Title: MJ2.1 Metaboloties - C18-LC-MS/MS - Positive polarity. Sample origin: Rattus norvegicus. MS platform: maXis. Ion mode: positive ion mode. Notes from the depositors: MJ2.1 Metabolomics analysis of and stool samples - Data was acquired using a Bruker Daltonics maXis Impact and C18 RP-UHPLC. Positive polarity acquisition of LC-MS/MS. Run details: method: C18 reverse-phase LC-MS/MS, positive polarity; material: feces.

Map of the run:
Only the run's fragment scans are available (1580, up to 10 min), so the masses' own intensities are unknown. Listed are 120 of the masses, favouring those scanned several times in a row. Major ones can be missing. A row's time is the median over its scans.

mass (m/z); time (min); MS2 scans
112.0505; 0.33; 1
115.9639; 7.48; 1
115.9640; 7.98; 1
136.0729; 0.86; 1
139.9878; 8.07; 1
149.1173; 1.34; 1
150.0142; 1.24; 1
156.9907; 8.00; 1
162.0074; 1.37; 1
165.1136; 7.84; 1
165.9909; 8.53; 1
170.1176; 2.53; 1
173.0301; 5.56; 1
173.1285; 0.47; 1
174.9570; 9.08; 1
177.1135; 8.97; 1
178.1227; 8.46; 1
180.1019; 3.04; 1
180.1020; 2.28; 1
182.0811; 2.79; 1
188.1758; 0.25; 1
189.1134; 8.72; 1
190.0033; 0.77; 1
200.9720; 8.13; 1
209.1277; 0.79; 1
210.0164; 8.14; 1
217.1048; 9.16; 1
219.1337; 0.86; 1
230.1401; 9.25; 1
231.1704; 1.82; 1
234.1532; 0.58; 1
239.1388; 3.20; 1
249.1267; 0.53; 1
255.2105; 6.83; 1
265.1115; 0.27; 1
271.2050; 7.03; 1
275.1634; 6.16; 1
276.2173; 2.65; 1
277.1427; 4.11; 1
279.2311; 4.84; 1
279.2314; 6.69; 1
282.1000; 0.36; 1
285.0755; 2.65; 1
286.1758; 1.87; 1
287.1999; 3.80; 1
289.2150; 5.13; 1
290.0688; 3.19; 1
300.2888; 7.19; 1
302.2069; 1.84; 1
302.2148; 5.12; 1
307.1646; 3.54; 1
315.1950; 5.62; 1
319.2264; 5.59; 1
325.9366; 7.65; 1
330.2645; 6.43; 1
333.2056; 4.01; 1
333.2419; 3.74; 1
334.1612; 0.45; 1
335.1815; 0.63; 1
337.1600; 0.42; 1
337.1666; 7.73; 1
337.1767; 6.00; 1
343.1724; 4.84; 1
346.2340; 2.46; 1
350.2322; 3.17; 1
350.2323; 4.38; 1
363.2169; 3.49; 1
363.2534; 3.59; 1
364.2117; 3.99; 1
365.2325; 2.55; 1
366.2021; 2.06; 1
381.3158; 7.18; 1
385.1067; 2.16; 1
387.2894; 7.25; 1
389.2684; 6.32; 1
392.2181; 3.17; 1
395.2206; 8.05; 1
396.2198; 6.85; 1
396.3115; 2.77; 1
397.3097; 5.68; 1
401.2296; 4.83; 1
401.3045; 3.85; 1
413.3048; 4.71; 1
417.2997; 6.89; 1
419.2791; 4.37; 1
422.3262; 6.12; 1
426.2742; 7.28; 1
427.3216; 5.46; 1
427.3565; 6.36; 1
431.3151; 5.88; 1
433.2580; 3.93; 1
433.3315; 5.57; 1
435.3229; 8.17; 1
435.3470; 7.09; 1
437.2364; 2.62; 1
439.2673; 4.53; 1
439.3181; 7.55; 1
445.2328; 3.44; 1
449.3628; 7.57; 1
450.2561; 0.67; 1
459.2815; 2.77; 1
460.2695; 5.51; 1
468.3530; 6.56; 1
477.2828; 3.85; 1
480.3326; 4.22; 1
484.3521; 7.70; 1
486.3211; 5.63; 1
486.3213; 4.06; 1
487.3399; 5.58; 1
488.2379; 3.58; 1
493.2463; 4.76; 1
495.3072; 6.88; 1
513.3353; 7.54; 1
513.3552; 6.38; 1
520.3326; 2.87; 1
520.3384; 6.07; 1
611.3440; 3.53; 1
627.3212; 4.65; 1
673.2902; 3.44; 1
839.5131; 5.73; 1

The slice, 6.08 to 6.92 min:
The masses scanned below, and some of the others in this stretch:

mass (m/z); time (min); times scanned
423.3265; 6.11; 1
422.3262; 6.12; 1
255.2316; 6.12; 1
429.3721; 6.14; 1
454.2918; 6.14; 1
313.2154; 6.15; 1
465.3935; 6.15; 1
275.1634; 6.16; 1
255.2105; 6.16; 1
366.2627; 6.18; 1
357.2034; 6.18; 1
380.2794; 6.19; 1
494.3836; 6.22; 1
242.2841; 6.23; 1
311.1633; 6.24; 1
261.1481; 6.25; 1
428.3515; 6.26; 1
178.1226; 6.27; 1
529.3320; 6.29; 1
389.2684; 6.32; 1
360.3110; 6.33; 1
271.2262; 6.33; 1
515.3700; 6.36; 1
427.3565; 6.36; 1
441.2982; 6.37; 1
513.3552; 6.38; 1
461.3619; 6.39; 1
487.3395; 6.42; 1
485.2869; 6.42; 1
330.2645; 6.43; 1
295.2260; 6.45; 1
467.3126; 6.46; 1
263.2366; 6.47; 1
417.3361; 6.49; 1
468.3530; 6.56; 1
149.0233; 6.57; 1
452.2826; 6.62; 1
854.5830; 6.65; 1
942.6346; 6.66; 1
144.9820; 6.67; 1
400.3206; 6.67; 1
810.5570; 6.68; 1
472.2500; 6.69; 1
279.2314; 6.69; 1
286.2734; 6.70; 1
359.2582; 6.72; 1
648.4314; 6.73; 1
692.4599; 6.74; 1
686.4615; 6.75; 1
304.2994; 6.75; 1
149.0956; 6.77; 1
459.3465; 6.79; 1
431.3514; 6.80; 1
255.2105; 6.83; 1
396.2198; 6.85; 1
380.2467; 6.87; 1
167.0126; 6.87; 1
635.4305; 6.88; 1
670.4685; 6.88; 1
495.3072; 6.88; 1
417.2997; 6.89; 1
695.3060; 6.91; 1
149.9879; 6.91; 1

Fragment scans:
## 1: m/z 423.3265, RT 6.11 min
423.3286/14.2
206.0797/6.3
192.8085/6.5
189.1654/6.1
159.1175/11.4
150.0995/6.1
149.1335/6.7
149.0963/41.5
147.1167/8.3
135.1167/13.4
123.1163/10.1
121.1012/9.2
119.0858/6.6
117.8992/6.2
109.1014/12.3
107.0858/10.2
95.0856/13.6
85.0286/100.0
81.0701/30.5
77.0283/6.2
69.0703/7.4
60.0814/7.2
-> Formula candidates: C29H43O2+, score 0.56. Under C29H43O2+: fragment formulas: 159.1175 C12H15+, 149.0963 C10H13O+, 147.1167 C11H15+, 135.1167 C10H15+, 123.1163 C9H15+, 121.1012 C9H13+, 119.0858 C9H11+, 109.1014 C8H13+, 107.0858 C8H11+, 95.0856 C7H11+, 85.0286 C4H5O2+, 81.0701 C6H9+, 69.0703 C5H9+. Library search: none.

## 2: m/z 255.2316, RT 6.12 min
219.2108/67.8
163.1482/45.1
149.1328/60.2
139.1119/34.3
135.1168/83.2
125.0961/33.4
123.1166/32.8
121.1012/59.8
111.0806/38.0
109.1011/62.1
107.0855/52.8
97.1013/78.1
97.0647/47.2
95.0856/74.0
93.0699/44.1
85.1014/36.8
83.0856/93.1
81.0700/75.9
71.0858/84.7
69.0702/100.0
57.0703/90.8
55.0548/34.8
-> The ion is C16H31O2+. Likely class: Fatty Acyls.
Annotated peaks:
m/z 55.0548 C4H7+
m/z 57.0703 C4H9+ loss of C12H22O2
m/z 69.0702 C5H9+ loss of C11H22O2
m/z 71.0858 C5H11+ loss of C11H20O2
m/z 81.0700 C6H9+ loss of C10H22O2
m/z 83.0856 C6H11+ loss of C10H20O2
m/z 85.1014 C6H13+ loss of C10H18O2
m/z 93.0699 C7H9+
m/z 95.0856 C7H11+ loss of C9H20O2
m/z 97.0647 C6H9O+ loss of C10H22O
m/z 97.1013 C7H13+ loss of C9H18O2
m/z 107.0855 C8H11+
m/z 109.1011 C8H13+ loss of C8H18O2
m/z 111.0806 C7H11O+ loss of C9H20O
m/z 121.1012 C9H13+
m/z 123.1166 C9H15+ loss of C7H16O2
m/z 125.0961 C8H13O+ loss of C8H18O
m/z 135.1168 C10H15+
m/z 139.1119 C9H15O+ loss of C7H16O
m/z 219.2108 C16H27+ loss of 2 H2O

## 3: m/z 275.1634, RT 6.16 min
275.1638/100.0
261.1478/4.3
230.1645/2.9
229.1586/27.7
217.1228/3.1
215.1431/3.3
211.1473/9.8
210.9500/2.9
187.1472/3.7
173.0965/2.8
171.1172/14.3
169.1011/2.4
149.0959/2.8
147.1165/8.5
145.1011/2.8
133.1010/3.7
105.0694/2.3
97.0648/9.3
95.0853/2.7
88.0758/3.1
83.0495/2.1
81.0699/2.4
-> The ion is C17H23O3+.
Annotated peaks:
m/z 81.0699 C6H9+ loss of C11H14O3
m/z 83.0495 C5H7O+ loss of C12H16O2
m/z 95.0853 C7H11+ loss of C10H12O3
m/z 97.0648 C6H9O+ loss of C11H14O2
m/z 105.0694 C8H9+ loss of C9H14O3
m/z 133.1010 C10H13+ loss of C7H10O3
m/z 145.1011 C11H13+ loss of C6H10O3
m/z 147.1165 C11H15+ loss of C6H8O3
m/z 149.0959 C10H13O+ loss of C7H10O2
m/z 169.1011 C13H13+ loss of C4H10O3
m/z 171.1172 C13H15+ loss of C4H8O3
m/z 173.0965 C12H13O+ loss of C5H10O2
m/z 187.1472 C14H19+ loss of C3H4O3
m/z 211.1473 C16H19+ loss of CH2O2 + H2O
m/z 215.1431 C15H19O+ loss of C2H4O2
m/z 217.1228 C14H17O2+ loss of C3H6O
m/z 229.1586 C16H21O+ loss of CH2O2
m/z 261.1478 C16H21O3+ loss of CH2
m/z 275.1638 precursor

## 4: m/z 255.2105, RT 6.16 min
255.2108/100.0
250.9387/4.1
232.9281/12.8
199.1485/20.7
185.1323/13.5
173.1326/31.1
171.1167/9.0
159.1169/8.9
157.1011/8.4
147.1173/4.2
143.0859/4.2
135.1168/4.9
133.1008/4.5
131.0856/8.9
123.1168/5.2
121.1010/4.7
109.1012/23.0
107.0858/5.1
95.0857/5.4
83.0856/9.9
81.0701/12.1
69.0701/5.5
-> The ion is C19H27+.
Annotated peaks:
m/z 69.0701 C5H9+ loss of C14H18
m/z 81.0701 C6H9+ loss of C13H18
m/z 83.0856 C6H11+ loss of C13H16
m/z 95.0857 C7H11+ loss of C12H16
m/z 107.0858 C8H11+ loss of C11H16
m/z 109.1012 C8H13+ loss of C11H14
m/z 121.1010 C9H13+ loss of C10H14
m/z 123.1168 C9H15+ loss of C10H12
m/z 131.0856 C10H11+ loss of C9H16
m/z 133.1008 C10H13+ loss of C9H14
m/z 135.1168 C10H15+ loss of C9H12
m/z 143.0859 C11H11+ loss of C8H16
m/z 147.1173 C11H15+ loss of C8H12
m/z 157.1011 C12H13+ loss of C7H14
m/z 159.1169 C12H15+ loss of C7H12
m/z 171.1167 C13H15+ loss of C6H12
m/z 173.1326 C13H17+ loss of C6H10
m/z 185.1323 C14H17+ loss of C5H10
m/z 199.1485 C15H19+ loss of C4H8
m/z 255.2108 precursor

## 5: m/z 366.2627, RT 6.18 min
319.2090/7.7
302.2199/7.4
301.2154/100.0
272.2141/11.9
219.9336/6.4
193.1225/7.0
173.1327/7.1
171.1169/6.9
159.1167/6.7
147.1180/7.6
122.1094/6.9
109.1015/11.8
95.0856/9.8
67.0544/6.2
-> Tentative composition C21H36NO4+.
Structure candidates for C21H32O4 [M+NH4]+, most likely first:
12% 17alpha,21-Dihydroxypregnenolone, CC12CCC(O)CC1=CCC1C2CCC2(C)C1CCC2(O)C(=O)CO
88% none of these
Annotated peaks:
m/z 67.0544 C5H7+
m/z 95.0856 C7H11+
m/z 109.1015 C8H13+
m/z 159.1167 C12H15+
m/z 171.1169 C13H15+
m/z 173.1327 C13H17+ loss of C8H19NO4
m/z 193.1225 C12H17O2+ loss of C9H19NO2
m/z 272.2141 C19H28O+•
m/z 301.2154 C20H29O2+

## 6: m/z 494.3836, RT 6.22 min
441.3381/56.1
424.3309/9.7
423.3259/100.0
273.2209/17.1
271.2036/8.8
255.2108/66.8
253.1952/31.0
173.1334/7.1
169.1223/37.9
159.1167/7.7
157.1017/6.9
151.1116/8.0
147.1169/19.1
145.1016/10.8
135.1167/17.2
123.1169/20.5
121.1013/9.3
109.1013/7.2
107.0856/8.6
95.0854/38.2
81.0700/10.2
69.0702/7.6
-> Likely formula C29H48O5 ([M+NH4]+, ion C29H52NO5+).
Structure candidates for C29H48O5 [M+NH4]+, most likely first:
10% CC(C)C1CC(=O)OC(C(C)C2CCC3C4C(O)C(O)C5CC(O)CCC5(C)C4CCC23C)C1
90% none of these
Annotated peaks:
m/z 69.0702 C5H9+
m/z 81.0700 C6H9+
m/z 95.0854 C7H11+
m/z 107.0856 C8H11+
m/z 109.1013 C8H13+
m/z 121.1013 C9H13+
m/z 123.1169 C9H15+
m/z 135.1167 C10H15+
m/z 145.1016 C11H13+
m/z 147.1169 C11H15+
m/z 151.1116 C10H15O+
m/z 157.1017 C12H13+
m/z 159.1167 C12H15+
m/z 169.1223 C10H17O2+
m/z 173.1334 C13H17+
m/z 253.1952 C19H25+
m/z 255.2108 C19H27+
m/z 273.2209 C19H29O+
m/z 423.3259 C29H43O2+
m/z 441.3381 C29H45O3+ loss of 2 H2O + NH3

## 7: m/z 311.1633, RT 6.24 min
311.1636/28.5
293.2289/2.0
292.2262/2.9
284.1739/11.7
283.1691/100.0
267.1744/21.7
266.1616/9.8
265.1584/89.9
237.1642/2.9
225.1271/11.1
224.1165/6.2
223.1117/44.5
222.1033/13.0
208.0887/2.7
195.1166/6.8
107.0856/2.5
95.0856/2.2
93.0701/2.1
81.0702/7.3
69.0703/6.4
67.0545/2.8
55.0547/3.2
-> The ion is C20H23O3+.
Annotated peaks:
m/z 69.0703 C5H9+
m/z 81.0702 C6H9+
m/z 195.1166 C15H15+ loss of C5H8O3
m/z 222.1033 C16H14O+•
m/z 223.1117 C16H15O+ loss of C4H8O2
m/z 225.1271 C16H17O+ loss of C4H6O2
m/z 265.1584 C19H21O+ loss of CH2O2
m/z 267.1744 C19H23O+ loss of CO2
m/z 283.1691 C19H23O2+ loss of CO
m/z 311.1636 precursor

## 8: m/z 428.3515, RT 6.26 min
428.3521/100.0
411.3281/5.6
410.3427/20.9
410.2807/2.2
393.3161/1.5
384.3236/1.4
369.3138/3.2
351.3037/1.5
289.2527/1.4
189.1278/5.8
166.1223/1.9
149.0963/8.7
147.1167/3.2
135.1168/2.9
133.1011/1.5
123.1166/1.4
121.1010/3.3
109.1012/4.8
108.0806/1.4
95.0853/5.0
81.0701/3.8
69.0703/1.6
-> Tentative composition C28H46NO2+.
Annotated peaks:
m/z 69.0703 C5H9+
m/z 81.0701 C6H9+
m/z 95.0853 C7H11+
m/z 108.0806 C7H10N+
m/z 109.1012 C8H13+
m/z 121.1010 C9H13+
m/z 123.1166 C9H15+
m/z 133.1011 C10H13+
m/z 135.1168 C10H15+
m/z 147.1167 C11H15+
m/z 149.0963 C10H13O+
m/z 166.1223 C10H16NO+
m/z 189.1278 C13H17O+
m/z 289.2527 C20H33O+ loss of C8H13NO
m/z 351.3037 C26H39+ loss of C2H7NO2
m/z 369.3138 C26H41O+ loss of C2H5NO
m/z 393.3161 C28H41O+ loss of H2O + NH3
m/z 410.3427 C28H44NO+ loss of H2O
m/z 411.3281 C28H43O2+ loss of NH3
m/z 428.3521 precursor

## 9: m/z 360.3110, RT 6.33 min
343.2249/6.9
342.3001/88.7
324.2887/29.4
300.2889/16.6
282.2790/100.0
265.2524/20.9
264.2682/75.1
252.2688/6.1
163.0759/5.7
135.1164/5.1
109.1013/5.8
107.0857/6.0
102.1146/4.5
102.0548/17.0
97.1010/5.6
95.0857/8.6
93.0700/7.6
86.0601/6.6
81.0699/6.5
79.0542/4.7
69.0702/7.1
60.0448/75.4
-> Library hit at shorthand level: Cer 20:0;O3 | C20H41NO4 | [M+H]+. Only the total of carbons and double bonds is known. Compound class: ceramide.
Annotated peaks:
m/z 60.0448 C2H6NO+
m/z 69.0702 C5H9+
m/z 79.0542 C6H7+
m/z 81.0699 C6H9+
m/z 86.0601 C4H8NO+
m/z 93.0700 C7H9+
m/z 95.0857 C7H11+
m/z 97.1010 C7H13+
m/z 102.0548 C4H8NO2+
m/z 107.0857 C8H11+
m/z 109.1013 C8H13+
m/z 135.1164 C10H15+
m/z 252.2688 C17H34N+ loss of C3H8O4
m/z 264.2682 C18H34N+
m/z 265.2524 C18H33O+
m/z 282.2790 C18H36NO+ loss of C2H6O3
m/z 300.2889 C18H38NO2+ loss of C2H4O2
m/z 324.2887 C20H38NO2+ loss of 2 H2O
m/z 342.3001 C20H40NO3+ loss of H2O

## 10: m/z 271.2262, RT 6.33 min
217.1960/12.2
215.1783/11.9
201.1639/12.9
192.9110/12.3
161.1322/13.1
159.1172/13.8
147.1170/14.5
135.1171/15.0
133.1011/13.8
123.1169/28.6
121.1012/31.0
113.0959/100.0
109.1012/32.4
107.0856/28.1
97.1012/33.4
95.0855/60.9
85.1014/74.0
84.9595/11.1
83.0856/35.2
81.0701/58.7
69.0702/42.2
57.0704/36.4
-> Likely formula C16H30O3 ([M+H]+, ion C16H31O3+).
Annotated peaks:
m/z 57.0704 C4H9+
m/z 69.0702 C5H9+
m/z 81.0701 C6H9+ loss of C10H22O3
m/z 83.0856 C6H11+ loss of C10H20O3
m/z 85.1014 C6H13+ loss of C10H18O3
m/z 95.0855 C7H11+ loss of C9H20O3
m/z 97.1012 C7H13+ loss of C9H18O3
m/z 107.0856 C8H11+
m/z 109.1012 C8H13+ loss of C8H18O3
m/z 113.0959 C7H13O+ loss of C9H18O2
m/z 121.1012 C9H13+
m/z 123.1169 C9H15+ loss of C7H16O3
m/z 133.1011 C10H13+
m/z 135.1171 C10H15+
m/z 147.1170 C11H15+
m/z 201.1639 C15H21+
m/z 217.1960 C16H25+ loss of 3 H2O

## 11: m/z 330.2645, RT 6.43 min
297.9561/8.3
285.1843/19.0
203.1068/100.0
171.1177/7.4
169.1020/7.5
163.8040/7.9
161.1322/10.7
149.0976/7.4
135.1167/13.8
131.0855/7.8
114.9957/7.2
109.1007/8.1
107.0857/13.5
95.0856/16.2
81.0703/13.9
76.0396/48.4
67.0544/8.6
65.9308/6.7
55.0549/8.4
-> Tentative composition C18H36NO4+. Some main peaks are unassigned, so the spectrum may be mixed.

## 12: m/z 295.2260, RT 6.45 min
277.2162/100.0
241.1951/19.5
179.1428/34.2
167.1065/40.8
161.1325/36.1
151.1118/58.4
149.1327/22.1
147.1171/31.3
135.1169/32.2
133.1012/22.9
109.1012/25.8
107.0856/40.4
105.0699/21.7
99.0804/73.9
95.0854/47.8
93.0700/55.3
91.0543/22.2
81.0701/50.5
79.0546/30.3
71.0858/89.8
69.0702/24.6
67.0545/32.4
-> The ion is C18H31O3+.
Annotated peaks:
m/z 67.0545 C5H7+
m/z 69.0702 C5H9+
m/z 71.0858 C5H11+
m/z 79.0546 C6H7+
m/z 81.0701 C6H9+
m/z 91.0543 C7H7+
m/z 93.0700 C7H9+
m/z 95.0854 C7H11+
m/z 99.0804 C6H11O+ loss of C12H20O2
m/z 105.0699 C8H9+ loss of C10H22O3
m/z 107.0856 C8H11+ loss of C10H20O3
m/z 109.1012 C8H13+ loss of C10H18O3
m/z 133.1012 C10H13+ loss of C8H18O3
m/z 135.1169 C10H15+ loss of C8H16O3
m/z 147.1171 C11H15+ loss of C7H16O3
m/z 149.1327 C11H17+ loss of C7H14O3
m/z 151.1118 C10H15O+ loss of C8H16O2
m/z 161.1325 C12H17+ loss of C6H14O3
m/z 167.1065 C10H15O2+ loss of C8H16O
m/z 179.1428 C12H19O+ loss of C6H12O2
m/z 241.1951 C18H25+ loss of 3 H2O
m/z 277.2162 C18H29O2+ loss of H2O

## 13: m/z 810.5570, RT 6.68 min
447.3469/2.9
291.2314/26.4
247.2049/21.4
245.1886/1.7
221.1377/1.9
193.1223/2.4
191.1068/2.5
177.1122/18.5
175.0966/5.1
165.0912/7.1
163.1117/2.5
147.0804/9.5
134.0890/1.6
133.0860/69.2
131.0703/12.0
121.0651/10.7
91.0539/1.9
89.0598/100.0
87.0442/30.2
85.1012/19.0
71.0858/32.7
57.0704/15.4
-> Tentatively CCCCCCCCCc1ccc(OCCOCCOCCOCCOCCOCCOCCOCCOCCOCCOCCOCCOCCO)cc1 or a related isomer (C41H76O14, [M+NH4]+).
Structure candidates for C41H76O14 [M+NH4]+, most likely first:
23% CCCCCCCCCc1ccc(OCCOCCOCCOCCOCCOCCOCCOCCOCCOCCOCCOCCOCCO)cc1
5% CCCCCCC(C)(C)c1ccc(OCCOCCOCCOCCOCCOCCOCCOCCOCCOCCOCCOCCOCCO)cc1
5% CCC(C)CCC(CC)c1ccc(OCCOCCOCCOCCOCCOCCOCCOCCOCCOCCOCCOCCOCCO)cc1
3% CCCCCC(C)(CC)c1ccc(OCCOCCOCCOCCOCCOCCOCCOCCOCCOCCOCCOCCOCCO)cc1
64% none of these
Annotated peaks:
m/z 57.0704 C4H9+
m/z 71.0858 C5H11+
m/z 85.1012 C6H13+
m/z 87.0442 C4H7O2+
m/z 89.0598 C4H9O2+
m/z 121.0651 C8H9O+
m/z 131.0703 C6H11O3+
m/z 133.0860 C6H13O3+
m/z 147.0804 C10H11O+
m/z 165.0912 C10H13O2+
m/z 175.0966 C8H15O4+
m/z 177.1122 C8H17O4+
m/z 247.2049 C17H27O+
m/z 291.2314 C19H31O2+

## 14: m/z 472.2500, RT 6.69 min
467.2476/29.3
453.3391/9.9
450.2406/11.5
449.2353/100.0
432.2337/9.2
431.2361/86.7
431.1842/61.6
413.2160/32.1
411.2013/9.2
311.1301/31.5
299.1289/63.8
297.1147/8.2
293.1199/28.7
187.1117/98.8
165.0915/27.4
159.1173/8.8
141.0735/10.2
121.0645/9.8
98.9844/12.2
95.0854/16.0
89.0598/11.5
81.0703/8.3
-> By mass alone: 159.1173 C12H15+, 95.0854 C7H11+, 89.0598 C4H9O2+, 81.0703 C6H9+. Formula: undetermined. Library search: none.

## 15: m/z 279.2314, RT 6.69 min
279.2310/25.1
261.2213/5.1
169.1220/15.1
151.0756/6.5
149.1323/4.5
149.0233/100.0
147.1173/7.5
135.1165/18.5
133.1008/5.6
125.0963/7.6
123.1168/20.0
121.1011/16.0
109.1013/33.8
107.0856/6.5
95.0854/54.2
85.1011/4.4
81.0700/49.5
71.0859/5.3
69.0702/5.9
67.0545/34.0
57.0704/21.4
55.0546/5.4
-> The ion is C18H31O2+. Likely class: Fatty Acyls.
Annotated peaks:
m/z 55.0546 C4H7+
m/z 57.0704 C4H9+
m/z 67.0545 C5H7+
m/z 69.0702 C5H9+
m/z 71.0859 C5H11+
m/z 81.0700 C6H9+ loss of C12H22O2
m/z 85.1011 C6H13+ loss of C12H18O2
m/z 95.0854 C7H11+ loss of C11H20O2
m/z 107.0856 C8H11+ loss of C10H20O2
m/z 109.1013 C8H13+ loss of C10H18O2
m/z 121.1011 C9H13+ loss of C9H18O2
m/z 123.1168 C9H15+ loss of C9H16O2
m/z 125.0963 C8H13O+ loss of C10H18O
m/z 133.1008 C10H13+ loss of C8H18O2
m/z 135.1165 C10H15+ loss of C8H16O2
m/z 147.1173 C11H15+ loss of C7H16O2
m/z 149.1323 C11H17+ loss of C7H14O2
m/z 151.0756 C9H11O2+ loss of C9H20
m/z 169.1220 C10H17O2+ loss of C8H14
m/z 261.2213 C18H29O+ loss of H2O
m/z 279.2310 precursor

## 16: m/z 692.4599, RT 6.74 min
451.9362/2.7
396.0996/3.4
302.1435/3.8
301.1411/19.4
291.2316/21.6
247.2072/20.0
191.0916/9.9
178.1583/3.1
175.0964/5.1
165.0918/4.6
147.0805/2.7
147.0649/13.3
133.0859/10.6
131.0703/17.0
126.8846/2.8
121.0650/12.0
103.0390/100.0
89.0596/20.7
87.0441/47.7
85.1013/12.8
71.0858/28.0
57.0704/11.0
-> Tentatively CCCCCCCCCc1ccc(OCCOCCOCCOCCOCCOCCOCCOCCOCCOCC(=O)O)cc1 or a related isomer (C35H62O12, [M+NH4]+).
Structure candidates for C35H62O12 [M+NH4]+, most likely first:
42% CCCCCCCCCc1ccc(OCCOCCOCCOCCOCCOCCOCCOCCOCCOCC(=O)O)cc1
6% CCC(C)CCC(CC)c1ccc(OCCOCCOCCOCCOCCOCCOCCOCCOCCOCC(=O)O)cc1
52% none of these
Annotated peaks:
m/z 57.0704 C4H9+
m/z 71.0858 C5H11+
m/z 85.1013 C6H13+
m/z 87.0441 C4H7O2+
m/z 89.0596 C4H9O2+
m/z 103.0390 C4H7O3+
m/z 121.0650 C8H9O+
m/z 131.0703 C6H11O3+
m/z 133.0859 C6H13O3+
m/z 147.0649 C6H11O4+
m/z 165.0918 C10H13O2+
m/z 175.0964 C8H15O4+
m/z 191.0916 C8H15O5+
m/z 291.2316 C19H31O2+

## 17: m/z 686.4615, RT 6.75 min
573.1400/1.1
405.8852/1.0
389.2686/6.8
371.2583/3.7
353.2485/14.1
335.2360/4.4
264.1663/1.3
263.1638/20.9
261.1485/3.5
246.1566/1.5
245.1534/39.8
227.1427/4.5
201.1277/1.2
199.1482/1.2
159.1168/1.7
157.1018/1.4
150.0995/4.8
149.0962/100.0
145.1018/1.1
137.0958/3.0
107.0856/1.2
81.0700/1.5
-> Tentative composition C40H64NO8+.
Annotated peaks:
m/z 149.0962 C10H13O+
m/z 227.1427 C16H19O+
m/z 245.1534 C16H21O2+
m/z 263.1638 C16H23O3+
m/z 335.2360 C24H31O+
m/z 353.2485 C24H33O2+
m/z 389.2686 C24H37O4+

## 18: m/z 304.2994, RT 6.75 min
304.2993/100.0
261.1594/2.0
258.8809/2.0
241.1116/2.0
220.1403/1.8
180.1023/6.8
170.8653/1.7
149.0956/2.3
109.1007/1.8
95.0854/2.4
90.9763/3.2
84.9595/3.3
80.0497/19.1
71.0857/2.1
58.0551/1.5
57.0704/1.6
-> Likely Cetylpyridinium, CCCCCCCCCCCCCCCC[n+]1ccccc1 or a close isomer (C21H38N, [M]+). Likely class: Pyridines and derivatives. A better scan would help confirm this.
Annotated peaks:
m/z 57.0704 C4H9+
m/z 71.0857 C5H11+
m/z 80.0497 C5H6N+
m/z 95.0854 C7H11+
m/z 109.1007 C8H13+ loss of C13H25N
m/z 304.2993 precursor

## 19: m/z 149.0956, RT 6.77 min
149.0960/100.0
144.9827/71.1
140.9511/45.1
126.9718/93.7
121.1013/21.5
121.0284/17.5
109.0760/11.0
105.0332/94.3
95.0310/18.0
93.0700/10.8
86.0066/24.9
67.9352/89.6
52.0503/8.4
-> The ion is C10H13O+. A better scan would help confirm this.

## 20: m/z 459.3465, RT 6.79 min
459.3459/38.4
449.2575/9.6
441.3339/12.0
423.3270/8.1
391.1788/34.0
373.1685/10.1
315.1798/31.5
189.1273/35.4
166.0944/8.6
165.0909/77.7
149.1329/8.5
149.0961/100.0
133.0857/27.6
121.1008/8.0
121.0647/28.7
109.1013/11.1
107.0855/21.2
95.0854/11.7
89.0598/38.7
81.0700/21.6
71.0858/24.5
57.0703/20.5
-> Likely formula C29H46O4 ([M+H]+, ion C29H47O4+). A better scan would help confirm this.
Structure candidates for C29H46O4 [M+H]+, most likely first:
8% Cc1c(C)c2c(c(C=O)c1O)CCC(C)(C(=O)CCC(C)CCCC(C)CCCC(C)C)O2
5% CC(=CCCC(C)=CCCC(C)=CCCC(C)(O)CCc1c(C)c(O)c(C)c(C)c1O)CO
4% CC(=CCCC(C)CCCC(C)CCCC1(C)CCc2c(C)c(O)c(C)c(C)c2O1)C(=O)O (in silico)
83% none of these
Annotated peaks:
m/z 57.0703 C4H9+
m/z 71.0858 C5H11+
m/z 81.0700 C6H9+
m/z 95.0854 C7H11+
m/z 107.0855 C8H11+
m/z 109.1013 C8H13+
m/z 121.0647 C8H9O+
m/z 121.1008 C9H13+
m/z 149.0961 C10H13O+
m/z 149.1329 C11H17+
m/z 165.0909 C10H13O2+
m/z 189.1273 C13H17O+
m/z 423.3270 C29H43O2+ loss of 2 H2O
m/z 459.3459 precursor

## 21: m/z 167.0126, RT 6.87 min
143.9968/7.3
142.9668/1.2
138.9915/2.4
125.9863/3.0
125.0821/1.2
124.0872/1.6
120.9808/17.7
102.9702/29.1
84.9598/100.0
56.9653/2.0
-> Reads as inorganic or metal-containing ion.

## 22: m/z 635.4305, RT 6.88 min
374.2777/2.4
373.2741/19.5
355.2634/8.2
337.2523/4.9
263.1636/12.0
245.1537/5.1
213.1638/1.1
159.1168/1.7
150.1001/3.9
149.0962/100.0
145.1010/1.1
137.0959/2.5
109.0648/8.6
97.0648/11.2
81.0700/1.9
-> Formula candidates: C40H59O6+, score 0.78. The first would be C40H58O6 as [M+H]+. Under C40H59O6+: assigned product ions: 373.2741 C24H37O3+, 355.2634 C24H35O2+, 337.2523 C24H33O+, 263.1636 C16H23O3+, 245.1537 C16H21O2+, 149.0962 C10H13O+, 109.0648 C7H9O+, 97.0648 C6H9O+. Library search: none.

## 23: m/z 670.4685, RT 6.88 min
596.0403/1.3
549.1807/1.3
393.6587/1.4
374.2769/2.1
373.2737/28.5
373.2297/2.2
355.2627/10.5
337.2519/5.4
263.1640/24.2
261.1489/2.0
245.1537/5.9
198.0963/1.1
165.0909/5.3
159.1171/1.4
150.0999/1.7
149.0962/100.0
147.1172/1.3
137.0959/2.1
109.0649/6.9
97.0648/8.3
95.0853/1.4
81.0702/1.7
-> Tentative composition C40H64NO7+.
Annotated peaks:
m/z 97.0648 C6H9O+
m/z 109.0649 C7H9O+
m/z 149.0962 C10H13O+
m/z 165.0909 C10H13O2+
m/z 245.1537 C16H21O2+
m/z 263.1640 C16H23O3+
m/z 337.2519 C24H33O+
m/z 355.2627 C24H35O2+
m/z 373.2737 C24H37O3+

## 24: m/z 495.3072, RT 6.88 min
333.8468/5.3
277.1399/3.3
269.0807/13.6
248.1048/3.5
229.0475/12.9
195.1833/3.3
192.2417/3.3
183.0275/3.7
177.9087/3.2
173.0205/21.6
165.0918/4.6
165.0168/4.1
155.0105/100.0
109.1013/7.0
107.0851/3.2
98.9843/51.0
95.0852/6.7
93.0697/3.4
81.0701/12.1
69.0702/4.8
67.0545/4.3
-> Likely formula C24H47O8P ([M+H]+, ion C24H48O8P+). Likely class: Glycerophospholipids.
Annotated peaks:
m/z 67.0545 C5H7+
m/z 69.0702 C5H9+
m/z 81.0701 C6H9+
m/z 95.0852 C7H11+
m/z 98.9843 H4O4P+
m/z 109.1013 C8H13+
m/z 155.0105 C3H8O5P+
m/z 165.0918 C10H13O2+
m/z 173.0205 C3H10O6P+
m/z 229.0475 C6H14O7P+

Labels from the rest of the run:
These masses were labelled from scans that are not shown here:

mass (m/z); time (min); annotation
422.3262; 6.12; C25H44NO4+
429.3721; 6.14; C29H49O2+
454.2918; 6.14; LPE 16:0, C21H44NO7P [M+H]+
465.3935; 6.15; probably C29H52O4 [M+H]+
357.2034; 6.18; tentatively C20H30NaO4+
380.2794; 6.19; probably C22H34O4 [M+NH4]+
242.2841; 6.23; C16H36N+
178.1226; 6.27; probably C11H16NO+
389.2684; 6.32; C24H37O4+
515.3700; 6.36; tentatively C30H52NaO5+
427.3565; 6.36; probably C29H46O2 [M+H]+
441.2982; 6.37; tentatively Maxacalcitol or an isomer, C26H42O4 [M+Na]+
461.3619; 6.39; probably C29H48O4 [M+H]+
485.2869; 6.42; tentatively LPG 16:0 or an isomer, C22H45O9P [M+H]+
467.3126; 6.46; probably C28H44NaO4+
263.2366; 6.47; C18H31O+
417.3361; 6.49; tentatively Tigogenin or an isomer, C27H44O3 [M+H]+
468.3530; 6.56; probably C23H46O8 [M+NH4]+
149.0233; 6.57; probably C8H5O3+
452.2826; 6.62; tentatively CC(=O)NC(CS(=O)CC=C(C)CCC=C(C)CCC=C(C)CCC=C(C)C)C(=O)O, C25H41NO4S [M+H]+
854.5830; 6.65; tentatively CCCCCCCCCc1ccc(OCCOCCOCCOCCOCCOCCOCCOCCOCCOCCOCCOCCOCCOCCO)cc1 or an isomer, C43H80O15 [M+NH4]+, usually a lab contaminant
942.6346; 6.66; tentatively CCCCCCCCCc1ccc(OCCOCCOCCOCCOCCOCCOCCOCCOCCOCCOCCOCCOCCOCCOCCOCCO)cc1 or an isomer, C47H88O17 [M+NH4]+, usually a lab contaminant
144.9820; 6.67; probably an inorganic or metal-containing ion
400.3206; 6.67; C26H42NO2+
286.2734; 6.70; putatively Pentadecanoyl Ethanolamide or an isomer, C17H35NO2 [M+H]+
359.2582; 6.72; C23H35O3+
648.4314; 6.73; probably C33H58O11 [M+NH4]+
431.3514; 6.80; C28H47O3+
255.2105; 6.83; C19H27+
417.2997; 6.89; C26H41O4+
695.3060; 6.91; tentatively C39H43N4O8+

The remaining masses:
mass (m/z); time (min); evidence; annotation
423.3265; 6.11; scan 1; unassigned
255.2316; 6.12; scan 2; C16H31O2+
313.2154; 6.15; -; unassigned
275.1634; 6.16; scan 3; C17H23O3+
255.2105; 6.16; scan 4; C19H27+
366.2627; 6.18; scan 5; tentatively C21H36NO4+
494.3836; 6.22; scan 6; probably C29H48O5 [M+NH4]+
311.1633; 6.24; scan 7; C20H23O3+
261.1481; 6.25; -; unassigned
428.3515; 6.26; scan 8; tentatively C28H46NO2+
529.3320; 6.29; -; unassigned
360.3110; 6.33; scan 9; putatively Cer 20:0;O3, C20H41NO4 [M+H]+
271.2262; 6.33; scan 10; probably C16H30O3 [M+H]+
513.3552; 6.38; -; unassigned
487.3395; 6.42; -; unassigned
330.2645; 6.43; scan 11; tentatively C18H36NO4+ (the spectrum may be mixed)
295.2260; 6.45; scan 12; C18H31O3+
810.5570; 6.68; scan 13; tentatively CCCCCCCCCc1ccc(OCCOCCOCCOCCOCCOCCOCCOCCOCCOCCOCCOCCOCCO)cc1 or an isomer, C41H76O14 [M+NH4]+, usually a lab contaminant
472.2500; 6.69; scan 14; unassigned
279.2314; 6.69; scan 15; C18H31O2+
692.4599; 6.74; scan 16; tentatively CCCCCCCCCc1ccc(OCCOCCOCCOCCOCCOCCOCCOCCOCCOCC(=O)O)cc1 or an isomer, C35H62O12 [M+NH4]+, usually a lab contaminant
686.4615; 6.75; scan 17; tentatively C40H64NO8+
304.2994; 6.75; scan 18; likely Cetylpyridinium or an isomer, C21H38N [M]+, usually a lab contaminant
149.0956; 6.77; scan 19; probably C10H13O+
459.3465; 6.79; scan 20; probably C29H46O4 [M+H]+
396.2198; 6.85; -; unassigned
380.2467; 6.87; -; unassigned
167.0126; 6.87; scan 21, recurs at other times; probably an inorganic or metal-containing ion (perhaps background, or a peak's tail)
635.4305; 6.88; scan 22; unassigned
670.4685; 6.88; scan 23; tentatively C40H64NO7+
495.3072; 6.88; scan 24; probably C24H47O8P [M+H]+
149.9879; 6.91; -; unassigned